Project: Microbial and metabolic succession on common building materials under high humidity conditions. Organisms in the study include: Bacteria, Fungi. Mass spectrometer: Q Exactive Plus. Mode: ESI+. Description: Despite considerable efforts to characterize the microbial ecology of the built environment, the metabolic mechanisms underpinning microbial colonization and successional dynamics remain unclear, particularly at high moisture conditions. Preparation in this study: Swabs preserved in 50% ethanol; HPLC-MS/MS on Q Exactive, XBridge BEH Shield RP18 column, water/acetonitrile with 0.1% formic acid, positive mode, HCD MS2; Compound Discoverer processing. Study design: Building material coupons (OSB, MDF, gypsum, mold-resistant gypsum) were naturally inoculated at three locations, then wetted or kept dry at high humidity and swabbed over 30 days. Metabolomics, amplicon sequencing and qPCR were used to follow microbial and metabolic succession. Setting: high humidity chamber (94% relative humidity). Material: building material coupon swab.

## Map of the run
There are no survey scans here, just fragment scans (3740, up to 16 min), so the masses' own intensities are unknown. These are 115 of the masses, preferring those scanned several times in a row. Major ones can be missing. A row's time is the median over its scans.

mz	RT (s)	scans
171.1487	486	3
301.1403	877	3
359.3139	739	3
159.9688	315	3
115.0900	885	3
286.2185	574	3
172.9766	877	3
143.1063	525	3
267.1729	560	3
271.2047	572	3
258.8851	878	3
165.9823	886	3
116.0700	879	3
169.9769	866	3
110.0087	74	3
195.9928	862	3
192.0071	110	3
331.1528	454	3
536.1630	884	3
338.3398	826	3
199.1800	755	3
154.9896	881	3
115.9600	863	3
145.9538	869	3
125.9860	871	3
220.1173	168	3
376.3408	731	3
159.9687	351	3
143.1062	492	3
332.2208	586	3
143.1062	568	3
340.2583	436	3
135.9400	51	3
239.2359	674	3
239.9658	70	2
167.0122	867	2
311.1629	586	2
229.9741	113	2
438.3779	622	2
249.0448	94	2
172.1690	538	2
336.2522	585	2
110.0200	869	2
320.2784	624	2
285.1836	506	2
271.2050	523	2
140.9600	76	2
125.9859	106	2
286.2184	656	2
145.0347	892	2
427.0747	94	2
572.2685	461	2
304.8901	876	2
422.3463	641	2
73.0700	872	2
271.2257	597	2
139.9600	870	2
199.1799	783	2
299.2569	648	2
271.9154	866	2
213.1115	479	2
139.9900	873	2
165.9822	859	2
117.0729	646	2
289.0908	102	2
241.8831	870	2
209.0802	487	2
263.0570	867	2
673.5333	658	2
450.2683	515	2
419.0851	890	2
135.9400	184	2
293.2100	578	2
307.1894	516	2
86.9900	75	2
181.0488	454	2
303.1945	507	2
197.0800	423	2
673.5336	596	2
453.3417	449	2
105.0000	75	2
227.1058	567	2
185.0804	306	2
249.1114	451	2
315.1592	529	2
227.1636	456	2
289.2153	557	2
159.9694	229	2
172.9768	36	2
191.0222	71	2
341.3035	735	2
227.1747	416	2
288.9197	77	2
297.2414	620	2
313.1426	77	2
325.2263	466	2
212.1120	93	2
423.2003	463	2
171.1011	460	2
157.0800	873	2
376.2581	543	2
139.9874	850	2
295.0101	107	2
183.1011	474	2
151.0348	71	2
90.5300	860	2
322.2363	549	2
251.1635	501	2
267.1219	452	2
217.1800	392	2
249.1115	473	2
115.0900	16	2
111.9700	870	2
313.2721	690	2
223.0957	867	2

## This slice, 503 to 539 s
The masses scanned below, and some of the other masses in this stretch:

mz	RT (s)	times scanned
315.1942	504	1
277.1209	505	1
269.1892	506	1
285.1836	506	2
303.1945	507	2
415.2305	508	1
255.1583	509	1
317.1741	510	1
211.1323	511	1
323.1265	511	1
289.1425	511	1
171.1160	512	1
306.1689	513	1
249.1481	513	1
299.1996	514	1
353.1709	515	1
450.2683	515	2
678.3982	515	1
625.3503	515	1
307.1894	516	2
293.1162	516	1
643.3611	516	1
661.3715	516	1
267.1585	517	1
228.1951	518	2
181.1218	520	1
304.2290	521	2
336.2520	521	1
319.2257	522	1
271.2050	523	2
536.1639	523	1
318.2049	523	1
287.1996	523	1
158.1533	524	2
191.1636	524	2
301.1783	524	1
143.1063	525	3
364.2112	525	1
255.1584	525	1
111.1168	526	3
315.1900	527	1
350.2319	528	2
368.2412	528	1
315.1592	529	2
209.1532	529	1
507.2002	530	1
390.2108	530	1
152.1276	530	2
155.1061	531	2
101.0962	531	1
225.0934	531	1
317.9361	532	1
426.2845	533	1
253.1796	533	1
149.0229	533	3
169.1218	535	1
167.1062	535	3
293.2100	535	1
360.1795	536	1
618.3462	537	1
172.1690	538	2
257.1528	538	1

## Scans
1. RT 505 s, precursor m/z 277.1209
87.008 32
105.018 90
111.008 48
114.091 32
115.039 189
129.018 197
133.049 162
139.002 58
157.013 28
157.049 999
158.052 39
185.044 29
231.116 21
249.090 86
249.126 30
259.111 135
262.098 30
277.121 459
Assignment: C11H21N2O4S+ fits the precursor's mass; [M+H]+ of C11H20N2O4S. Structure not assigned.
Assigned peaks: 105.018: C3H5O4+ loss of C8H16N2S; 111.008: C5H3O3+; 115.039: C5H7O3+ loss of C6H14N2OS; 129.018: C5H5O4+ loss of C6H16N2S; 133.049: C5H9O4+ loss of C6H12N2S; 157.049: C7H9O4+ loss of C4H12N2S; 249.090: C9H17N2O4S+ loss of C2H4; 259.111: C11H19N2O3S+ loss of H2O; 277.121: C11H21N2O4S+ (precursor)

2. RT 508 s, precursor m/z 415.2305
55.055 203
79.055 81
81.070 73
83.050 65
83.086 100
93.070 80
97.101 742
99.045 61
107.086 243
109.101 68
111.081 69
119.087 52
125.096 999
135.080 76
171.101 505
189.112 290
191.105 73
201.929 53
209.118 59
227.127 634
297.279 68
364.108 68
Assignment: The ion is C21H35O8+.
Assigned peaks: 55.055: C4H7+; 79.055: C6H7+; 81.070: C6H9+; 83.050: C5H7O+; 83.086: C6H11+; 93.070: C7H9+; 97.101: C7H13+; 99.045: C5H7O2+; 107.086: C8H11+; 109.101: C8H13+; 111.081: C7H11O+; 125.096: C8H13O+; 135.080: C9H11O+; 171.101: C9H15O3+; 189.112: C9H17O4+; 209.118: C12H17O3+; 227.127: C12H19O4+ loss of C9H16O4

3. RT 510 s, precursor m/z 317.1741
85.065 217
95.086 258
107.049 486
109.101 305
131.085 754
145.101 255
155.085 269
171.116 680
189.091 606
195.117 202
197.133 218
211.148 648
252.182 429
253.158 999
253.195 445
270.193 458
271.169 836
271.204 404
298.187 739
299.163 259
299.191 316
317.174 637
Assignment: C19H25O4+; most likely C19H24O4 as [M+H]+. No structure assigned.
Assigned peaks: 85.065: C5H9O+; 95.086: C7H11+; 107.049: C7H7O+; 109.101: C8H13+; 131.085: C10H11+ loss of C9H14O4; 145.101: C11H13+ loss of C8H12O4; 155.085: C12H11+ loss of C7H14O4; 171.116: C13H15+ loss of C6H10O4; 189.091: C12H13O2+ loss of C7H12O2; 195.117: C15H15+ loss of C4H10O4; 197.133: C15H17+ loss of C4H8O4; 211.148: C16H19+ loss of C3H6O4; 253.158: C18H21O+ loss of CH2O2 + H2O; 271.169: C18H23O2+ loss of CH2O2; 299.163: C19H23O3+ loss of H2O; 317.174: C19H25O4+ (precursor)

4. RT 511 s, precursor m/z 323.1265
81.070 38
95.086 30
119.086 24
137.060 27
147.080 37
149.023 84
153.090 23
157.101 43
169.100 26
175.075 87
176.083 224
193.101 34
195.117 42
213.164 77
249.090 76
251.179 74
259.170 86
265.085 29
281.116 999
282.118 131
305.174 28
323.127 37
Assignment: The ion is C20H19O4+.
Candidates for C20H20O5 [M+H-H2O]+, with the chance of each: COc1cc2cc(c1OC)Oc1ccc(cc1)CCC(=O)OCC=C2 (in silico) (0.05); COc1cc2cc(c1O)Oc1ccc(cc1)CCC(O)=CC(=O)CC2 (0.04); COc1c(O)cc2cc1Oc1ccc(cc1)CCC(=O)CC(O)C=C2 (in silico) (0.03); not listed (0.88)
Assigned peaks: 149.023: C8H5O3+ loss of C12H14O; 157.101: C12H13+ loss of C8H6O4; 175.075: C11H11O2+ loss of C9H8O2; 176.083: C11H12O2+•; 195.117: C15H15+ loss of C5H4O4; 249.090: C17H13O2+ loss of C3H6O2; 281.116: C18H17O3+ loss of C2H2O; 323.127: C20H19O4+ (precursor)

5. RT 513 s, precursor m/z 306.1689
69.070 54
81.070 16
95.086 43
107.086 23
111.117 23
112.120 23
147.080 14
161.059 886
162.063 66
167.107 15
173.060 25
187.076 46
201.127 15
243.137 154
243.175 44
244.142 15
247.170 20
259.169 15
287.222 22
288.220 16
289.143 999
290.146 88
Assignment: C17H24NO4+; most likely C17H20O4 as [M+NH4]+. No structure assigned.
Candidates for C17H20O4 [M+NH4]+, with the chance of each: CC1(C(=O)O)CCCC2(C)c3ccc(O)cc3C(=O)CC12 (0.49); not listed (0.51)
Assigned peaks: 69.070: C5H9+; 95.086: C7H11+; 161.059: C10H9O2+ loss of C7H15NO2; 187.076: C12H11O2+ loss of C5H13NO2; 243.137: C16H19O2+ loss of CH5NO2; 289.143: C17H21O4+ loss of NH3

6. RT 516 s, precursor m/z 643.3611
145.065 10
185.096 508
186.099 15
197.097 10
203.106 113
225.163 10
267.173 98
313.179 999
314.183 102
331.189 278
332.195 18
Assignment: The ion is C40H51O7+. Another ion of the same compound would help confirm this.
Assigned peaks: 185.096: C13H13O+; 203.106: C13H15O2+; 267.173: C19H23O+; 313.179: C20H25O3+; 331.189: C20H27O4+

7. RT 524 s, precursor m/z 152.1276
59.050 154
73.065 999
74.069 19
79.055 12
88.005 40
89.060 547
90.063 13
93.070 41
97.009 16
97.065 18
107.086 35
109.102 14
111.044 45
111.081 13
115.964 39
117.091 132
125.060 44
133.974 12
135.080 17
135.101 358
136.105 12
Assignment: Tentatively 2-(2-Ethoxyethoxy)ethanol, CCOCCOCCO or a related isomer (C6H14O3, [M+NH4]+). Likely class: Organooxygen compounds.
Candidates for C6H14O3 [M+NH4]+, with the chance of each: 2-(2-Ethoxyethoxy)ethanol, CCOCCOCCO (0.50); not listed (0.50)
Assigned peaks: 59.050: C3H7O+; 73.065: C4H9O+; 89.060: C4H9O2+; 117.091: C6H13O2+ loss of H2O + NH3; 135.101: C6H15O3+ loss of NH3

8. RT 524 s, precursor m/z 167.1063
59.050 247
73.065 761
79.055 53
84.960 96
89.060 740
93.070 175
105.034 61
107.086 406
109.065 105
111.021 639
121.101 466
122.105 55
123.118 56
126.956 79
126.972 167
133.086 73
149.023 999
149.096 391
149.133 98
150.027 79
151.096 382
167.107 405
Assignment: The ion is C10H15O2+.
Assigned peaks: 59.050: C3H7O+ loss of C7H8O; 73.065: C4H9O+ loss of C6H6O; 79.055: C6H7+ loss of C4H8O2; 93.070: C7H9+ loss of C3H6O2; 105.034: C7H5O+; 107.086: C8H11+ loss of C2H4O2; 109.065: C7H9O+ loss of C3H6O; 121.101: C9H13+ loss of CH2O2; 123.118: C9H15+ loss of CO2; 149.096: C10H13O+ loss of H2O; 167.107: C10H15O2+ (precursor)

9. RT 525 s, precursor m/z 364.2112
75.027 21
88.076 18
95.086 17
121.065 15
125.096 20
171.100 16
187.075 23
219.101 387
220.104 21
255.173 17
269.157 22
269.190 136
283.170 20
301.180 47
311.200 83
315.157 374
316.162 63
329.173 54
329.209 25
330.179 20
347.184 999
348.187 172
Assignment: C20H30NO5+; most likely C20H26O5 as [M+NH4]+. No structure assigned.
Candidates for C20H26O5 [M+NH4]+, with the chance of each: COC(=O)C1(C)CCCC2(C)c3cc(OC)c(C(=O)O)cc3CCC12 (0.07); COC(=O)c1cc(O)cc2c1CCC1C(C)(C(=O)OC)CCCC21C (0.06); not listed (0.87)
Assigned peaks: 219.101: C13H15O3+ loss of C7H15NO2; 269.190: C19H25O+ loss of CH5NO4; 301.180: C19H25O3+ loss of CH5NO2; 315.157: C19H23O4+; 329.173: C20H25O4+ loss of H2O + NH3; 347.184: C20H27O5+ loss of NH3

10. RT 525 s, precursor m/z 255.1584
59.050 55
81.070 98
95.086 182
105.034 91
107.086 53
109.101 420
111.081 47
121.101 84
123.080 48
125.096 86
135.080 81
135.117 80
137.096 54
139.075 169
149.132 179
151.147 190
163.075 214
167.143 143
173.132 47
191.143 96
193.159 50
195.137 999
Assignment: The ion is C14H23O4+.
Assigned peaks: 59.050: C3H7O+ loss of C11H16O3; 81.070: C6H9+ loss of C8H14O4; 95.086: C7H11+ loss of C7H12O4; 105.034: C7H5O+; 107.086: C8H11+ loss of C6H12O4; 109.101: C8H13+ loss of C6H10O4; 111.081: C7H11O+ loss of C7H12O3; 121.101: C9H13+ loss of C5H10O4; 123.080: C8H11O+ loss of C6H12O3; 125.096: C8H13O+ loss of C6H10O3; 135.080: C9H11O+ loss of C5H12O3; 135.117: C10H15+ loss of C4H8O4; 137.096: C9H13O+ loss of C5H10O3; 139.075: C8H11O2+ loss of C6H12O2; 149.132: C11H17+ loss of C3H6O4; 151.147: C11H19+ loss of C3H4O4; 167.143: C11H19O+ loss of C3H4O3; 173.132: C13H17+; 191.143: C13H19O+ loss of CH2O2 + H2O; 193.159: C13H21O+ loss of CH2O3; 195.137: C12H19O2+ loss of C2H4O2

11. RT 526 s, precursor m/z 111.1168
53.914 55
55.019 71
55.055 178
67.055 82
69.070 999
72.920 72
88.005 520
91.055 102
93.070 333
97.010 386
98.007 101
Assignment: The ion is C8H15+.

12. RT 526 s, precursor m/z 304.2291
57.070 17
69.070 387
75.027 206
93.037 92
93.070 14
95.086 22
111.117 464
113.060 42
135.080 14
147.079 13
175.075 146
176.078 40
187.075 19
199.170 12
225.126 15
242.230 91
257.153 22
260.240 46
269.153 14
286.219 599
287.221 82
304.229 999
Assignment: Neutral losses: H2O to 286.219. Small ions: 111.117 C8H15+, 69.070 C5H9+. Ranked ion formulas (unconfirmed): C16H34NO2S+, score 0.43.

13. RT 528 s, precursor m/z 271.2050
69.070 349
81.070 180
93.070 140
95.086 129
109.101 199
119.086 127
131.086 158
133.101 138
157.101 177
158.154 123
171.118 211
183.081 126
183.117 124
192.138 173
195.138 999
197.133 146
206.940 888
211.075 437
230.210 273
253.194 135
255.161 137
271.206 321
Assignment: Ion formula probably C19H27O+. Much of the strong signal is not assigned to this ion.

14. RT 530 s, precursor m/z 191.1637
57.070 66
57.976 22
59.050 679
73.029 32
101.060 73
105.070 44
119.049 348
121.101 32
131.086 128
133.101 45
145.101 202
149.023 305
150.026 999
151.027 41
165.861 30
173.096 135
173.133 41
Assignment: Ion formula probably C10H23O3+. Much of the strong signal is not assigned to this ion.

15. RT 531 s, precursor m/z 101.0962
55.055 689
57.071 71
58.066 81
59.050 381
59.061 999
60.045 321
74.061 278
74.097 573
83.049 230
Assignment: C6H13O+; most likely C6H12O as [M+H]+. No structure assigned.

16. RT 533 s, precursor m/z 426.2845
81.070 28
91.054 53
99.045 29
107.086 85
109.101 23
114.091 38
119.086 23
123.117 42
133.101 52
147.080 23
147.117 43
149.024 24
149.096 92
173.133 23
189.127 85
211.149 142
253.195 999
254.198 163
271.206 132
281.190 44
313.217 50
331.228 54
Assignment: C23H40NO6+; most likely C23H36O6 as [M+NH4]+. No structure assigned. Much of the strong signal is not assigned to this ion.

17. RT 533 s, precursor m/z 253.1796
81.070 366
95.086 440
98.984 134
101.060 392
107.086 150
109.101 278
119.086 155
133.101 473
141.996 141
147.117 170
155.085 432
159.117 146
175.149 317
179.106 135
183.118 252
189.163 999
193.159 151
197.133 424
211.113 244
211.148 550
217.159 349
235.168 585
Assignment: C15H25O3+; most likely C15H24O3 as [M+H]+. No structure assigned.
Assigned peaks: 81.070: C6H9+ loss of C9H16O3; 95.086: C7H11+ loss of C8H14O3; 101.060: C5H9O2+ loss of C10H16O; 107.086: C8H11+ loss of C7H14O3; 109.101: C8H13+ loss of C7H12O3; 119.086: C9H11+ loss of C6H14O3; 133.101: C10H13+ loss of C5H12O3; 147.117: C11H15+ loss of C4H10O3; 155.085: C12H11+; 159.117: C12H15+; 175.149: C13H19+ loss of C2H6O3; 179.106: C11H15O2+ loss of C4H10O; 183.118: C14H15+; 189.163: C14H21+ loss of CH2O2 + H2O; 193.159: C13H21O+ loss of C2H4O2; 217.159: C15H21O+ loss of 2 H2O; 235.168: C15H23O2+ loss of H2O

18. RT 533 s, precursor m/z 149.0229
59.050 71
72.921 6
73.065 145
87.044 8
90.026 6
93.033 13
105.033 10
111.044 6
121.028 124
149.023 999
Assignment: The ion is C8H5O3+.

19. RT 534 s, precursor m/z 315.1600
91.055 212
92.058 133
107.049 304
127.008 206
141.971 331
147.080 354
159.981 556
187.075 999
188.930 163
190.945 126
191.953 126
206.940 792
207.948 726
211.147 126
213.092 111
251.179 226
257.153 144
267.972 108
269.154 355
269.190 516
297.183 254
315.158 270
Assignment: The ion is C19H23O4+. A better scan would help confirm this. Much of the strong signal is not assigned to this ion.

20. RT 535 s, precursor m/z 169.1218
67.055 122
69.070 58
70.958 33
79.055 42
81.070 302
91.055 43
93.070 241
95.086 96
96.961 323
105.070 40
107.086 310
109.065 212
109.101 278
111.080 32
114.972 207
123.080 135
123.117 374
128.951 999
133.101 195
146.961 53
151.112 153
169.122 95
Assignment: C10H17O2+; most likely C10H16O2 as [M+H]+. No structure assigned.
Assigned peaks: 67.055: C5H7+ loss of C5H10O2; 69.070: C5H9+ loss of C5H8O2; 79.055: C6H7+ loss of C4H10O2; 81.070: C6H9+ loss of C4H8O2; 91.055: C7H7+; 93.070: C7H9+ loss of C3H8O2; 95.086: C7H11+ loss of C3H6O2; 107.086: C8H11+ loss of C2H6O2; 109.065: C7H9O+ loss of C3H8O; 109.101: C8H13+ loss of C2H4O2; 123.080: C8H11O+ loss of C2H6O; 123.117: C9H15+ loss of CH2O2; 133.101: C10H13+ loss of 2 H2O; 151.112: C10H15O+ loss of H2O; 169.122: C10H17O2+ (precursor)

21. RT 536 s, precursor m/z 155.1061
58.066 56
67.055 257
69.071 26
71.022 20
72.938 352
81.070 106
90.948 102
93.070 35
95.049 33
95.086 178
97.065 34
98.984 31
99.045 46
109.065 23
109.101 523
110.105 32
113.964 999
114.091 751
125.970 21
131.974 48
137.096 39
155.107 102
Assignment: C9H15O2+; most likely C9H14O2 as [M+H]+. No structure assigned. Much of the strong signal is not assigned to this ion.

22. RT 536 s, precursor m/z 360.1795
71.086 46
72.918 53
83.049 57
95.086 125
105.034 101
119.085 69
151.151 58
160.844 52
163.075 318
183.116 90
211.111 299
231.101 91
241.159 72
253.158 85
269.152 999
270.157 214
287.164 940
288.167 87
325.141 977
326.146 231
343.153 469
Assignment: C20H26NO5+; most likely C20H22O5 as [M+NH4]+. No structure assigned.
Assigned peaks: 71.086: C5H11+; 83.049: C5H7O+; 95.086: C7H11+; 105.034: C7H5O+; 119.085: C9H11+; 163.075: C10H11O2+ loss of C10H15NO3; 183.116: C14H15+ loss of C6H11NO5; 211.111: C15H15O+ loss of C5H11NO4; 231.101: C14H15O3+ loss of C6H11NO2; 241.159: C17H21O+ loss of C3H5NO4; 253.158: C18H21O+ loss of C2H5NO4; 269.152: C18H21O2+ loss of C2H5NO3; 287.164: C18H23O3+ loss of C2H3NO2; 325.141: C20H21O4+ loss of H2O + NH3; 343.153: C20H23O5+ loss of NH3

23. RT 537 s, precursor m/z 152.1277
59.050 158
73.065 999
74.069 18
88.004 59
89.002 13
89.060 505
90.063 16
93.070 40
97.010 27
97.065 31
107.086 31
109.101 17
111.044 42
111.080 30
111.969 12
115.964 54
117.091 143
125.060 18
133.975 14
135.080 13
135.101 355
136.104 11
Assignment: Tentatively 2-(2-Ethoxyethoxy)ethanol, CCOCCOCCO or a related isomer (C6H14O3, [M+NH4]+). Likely class: Organooxygen compounds.
Candidates for C6H14O3 [M+NH4]+, with the chance of each: 2-(2-Ethoxyethoxy)ethanol, CCOCCOCCO (0.50); not listed (0.50)
Assigned peaks: 59.050: C3H7O+; 73.065: C4H9O+; 89.060: C4H9O2+; 117.091: C6H13O2+ loss of H2O + NH3; 135.101: C6H15O3+ loss of NH3

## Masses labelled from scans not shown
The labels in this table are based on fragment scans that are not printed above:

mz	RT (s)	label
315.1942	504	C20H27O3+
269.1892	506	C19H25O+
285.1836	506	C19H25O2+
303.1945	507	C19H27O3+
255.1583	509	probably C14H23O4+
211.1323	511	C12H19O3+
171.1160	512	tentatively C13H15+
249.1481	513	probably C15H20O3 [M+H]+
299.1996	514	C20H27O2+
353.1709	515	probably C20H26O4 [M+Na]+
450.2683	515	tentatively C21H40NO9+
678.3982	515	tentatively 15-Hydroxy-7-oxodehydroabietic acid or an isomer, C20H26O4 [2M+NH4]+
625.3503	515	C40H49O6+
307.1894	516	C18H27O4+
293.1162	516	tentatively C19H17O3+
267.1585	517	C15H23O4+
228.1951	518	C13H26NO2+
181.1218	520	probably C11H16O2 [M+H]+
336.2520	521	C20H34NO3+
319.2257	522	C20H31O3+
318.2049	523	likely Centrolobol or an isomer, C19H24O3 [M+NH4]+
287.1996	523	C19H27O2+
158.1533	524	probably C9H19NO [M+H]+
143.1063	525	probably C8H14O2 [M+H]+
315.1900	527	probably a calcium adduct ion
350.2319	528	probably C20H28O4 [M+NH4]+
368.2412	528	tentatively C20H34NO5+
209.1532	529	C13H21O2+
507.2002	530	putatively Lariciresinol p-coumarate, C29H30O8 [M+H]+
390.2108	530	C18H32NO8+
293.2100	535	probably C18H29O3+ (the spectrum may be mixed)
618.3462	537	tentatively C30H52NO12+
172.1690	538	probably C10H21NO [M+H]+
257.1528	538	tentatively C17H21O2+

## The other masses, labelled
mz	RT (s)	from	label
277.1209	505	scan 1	probably C11H20N2O4S [M+H]+
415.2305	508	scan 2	C21H35O8+
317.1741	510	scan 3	probably C19H24O4 [M+H]+
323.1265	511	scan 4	C20H19O4+
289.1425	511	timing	probably [M+H]+ of the molecule that gives 306.1689 (C17H20O4)
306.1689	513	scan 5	probably C17H20O4 [M+NH4]+
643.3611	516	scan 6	probably C40H51O7+
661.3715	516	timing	probably [2M+H]+ of the molecule that gives 678.3982 (tentatively 15-Hydroxy-7-oxodehydroabietic acid or an isomer)
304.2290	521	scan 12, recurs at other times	unlabelled (perhaps background, or a peak's tail)
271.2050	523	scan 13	tentatively C19H27O+ (the spectrum may be mixed)
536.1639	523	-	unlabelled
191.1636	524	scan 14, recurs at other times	tentatively C10H23O3+ (the spectrum may be mixed) (perhaps background, or a peak's tail)
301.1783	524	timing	probably [M+H]+ of the molecule that gives 318.2049 (likely Centrolobol or an isomer)
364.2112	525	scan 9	probably C20H26O5 [M+NH4]+
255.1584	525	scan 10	C14H23O4+
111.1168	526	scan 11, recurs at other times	probably C8H15+ (perhaps background, or a peak's tail)
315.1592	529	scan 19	probably C19H23O4+ (the spectrum may be mixed)
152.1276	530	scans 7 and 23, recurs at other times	tentatively 2-(2-Ethoxyethoxy)ethanol or an isomer, C6H14O3 [M+NH4]+, usually a lab contaminant (perhaps background, or a peak's tail)
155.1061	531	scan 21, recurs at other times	probably C9H14O2 [M+H]+ (the spectrum may be mixed) (perhaps background, or a peak's tail)
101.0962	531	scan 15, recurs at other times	probably C6H12O [M+H]+ (perhaps background, or a peak's tail)
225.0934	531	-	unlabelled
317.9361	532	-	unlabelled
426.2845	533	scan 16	probably C23H36O6 [M+NH4]+ (the spectrum may be mixed)
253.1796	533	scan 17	probably C15H24O3 [M+H]+
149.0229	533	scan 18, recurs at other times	probably C8H5O3+ (perhaps background, or a peak's tail)
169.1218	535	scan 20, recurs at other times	probably C10H16O2 [M+H]+ (perhaps background, or a peak's tail)
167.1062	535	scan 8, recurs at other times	C10H15O2+ (perhaps background, or a peak's tail)
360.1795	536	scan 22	probably C20H22O5 [M+NH4]+

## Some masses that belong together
- At 513 s, 2 masses probably come from one molecule, C17H20O4: 306.1689 [M+NH4]+ and 289.1425 [M+H]+.
- At 515 s, 2 masses probably come from one molecule, tentatively 15-Hydroxy-7-oxodehydroabietic acid or an isomer (C20H26O4): 678.3982 [2M+NH4]+ and 661.3715 [2M+H]+.
- At 523 s, 2 masses probably come from one molecule, likely Centrolobol or an isomer (C19H24O3): 318.2049 [M+NH4]+ and 301.1783 [M+H]+.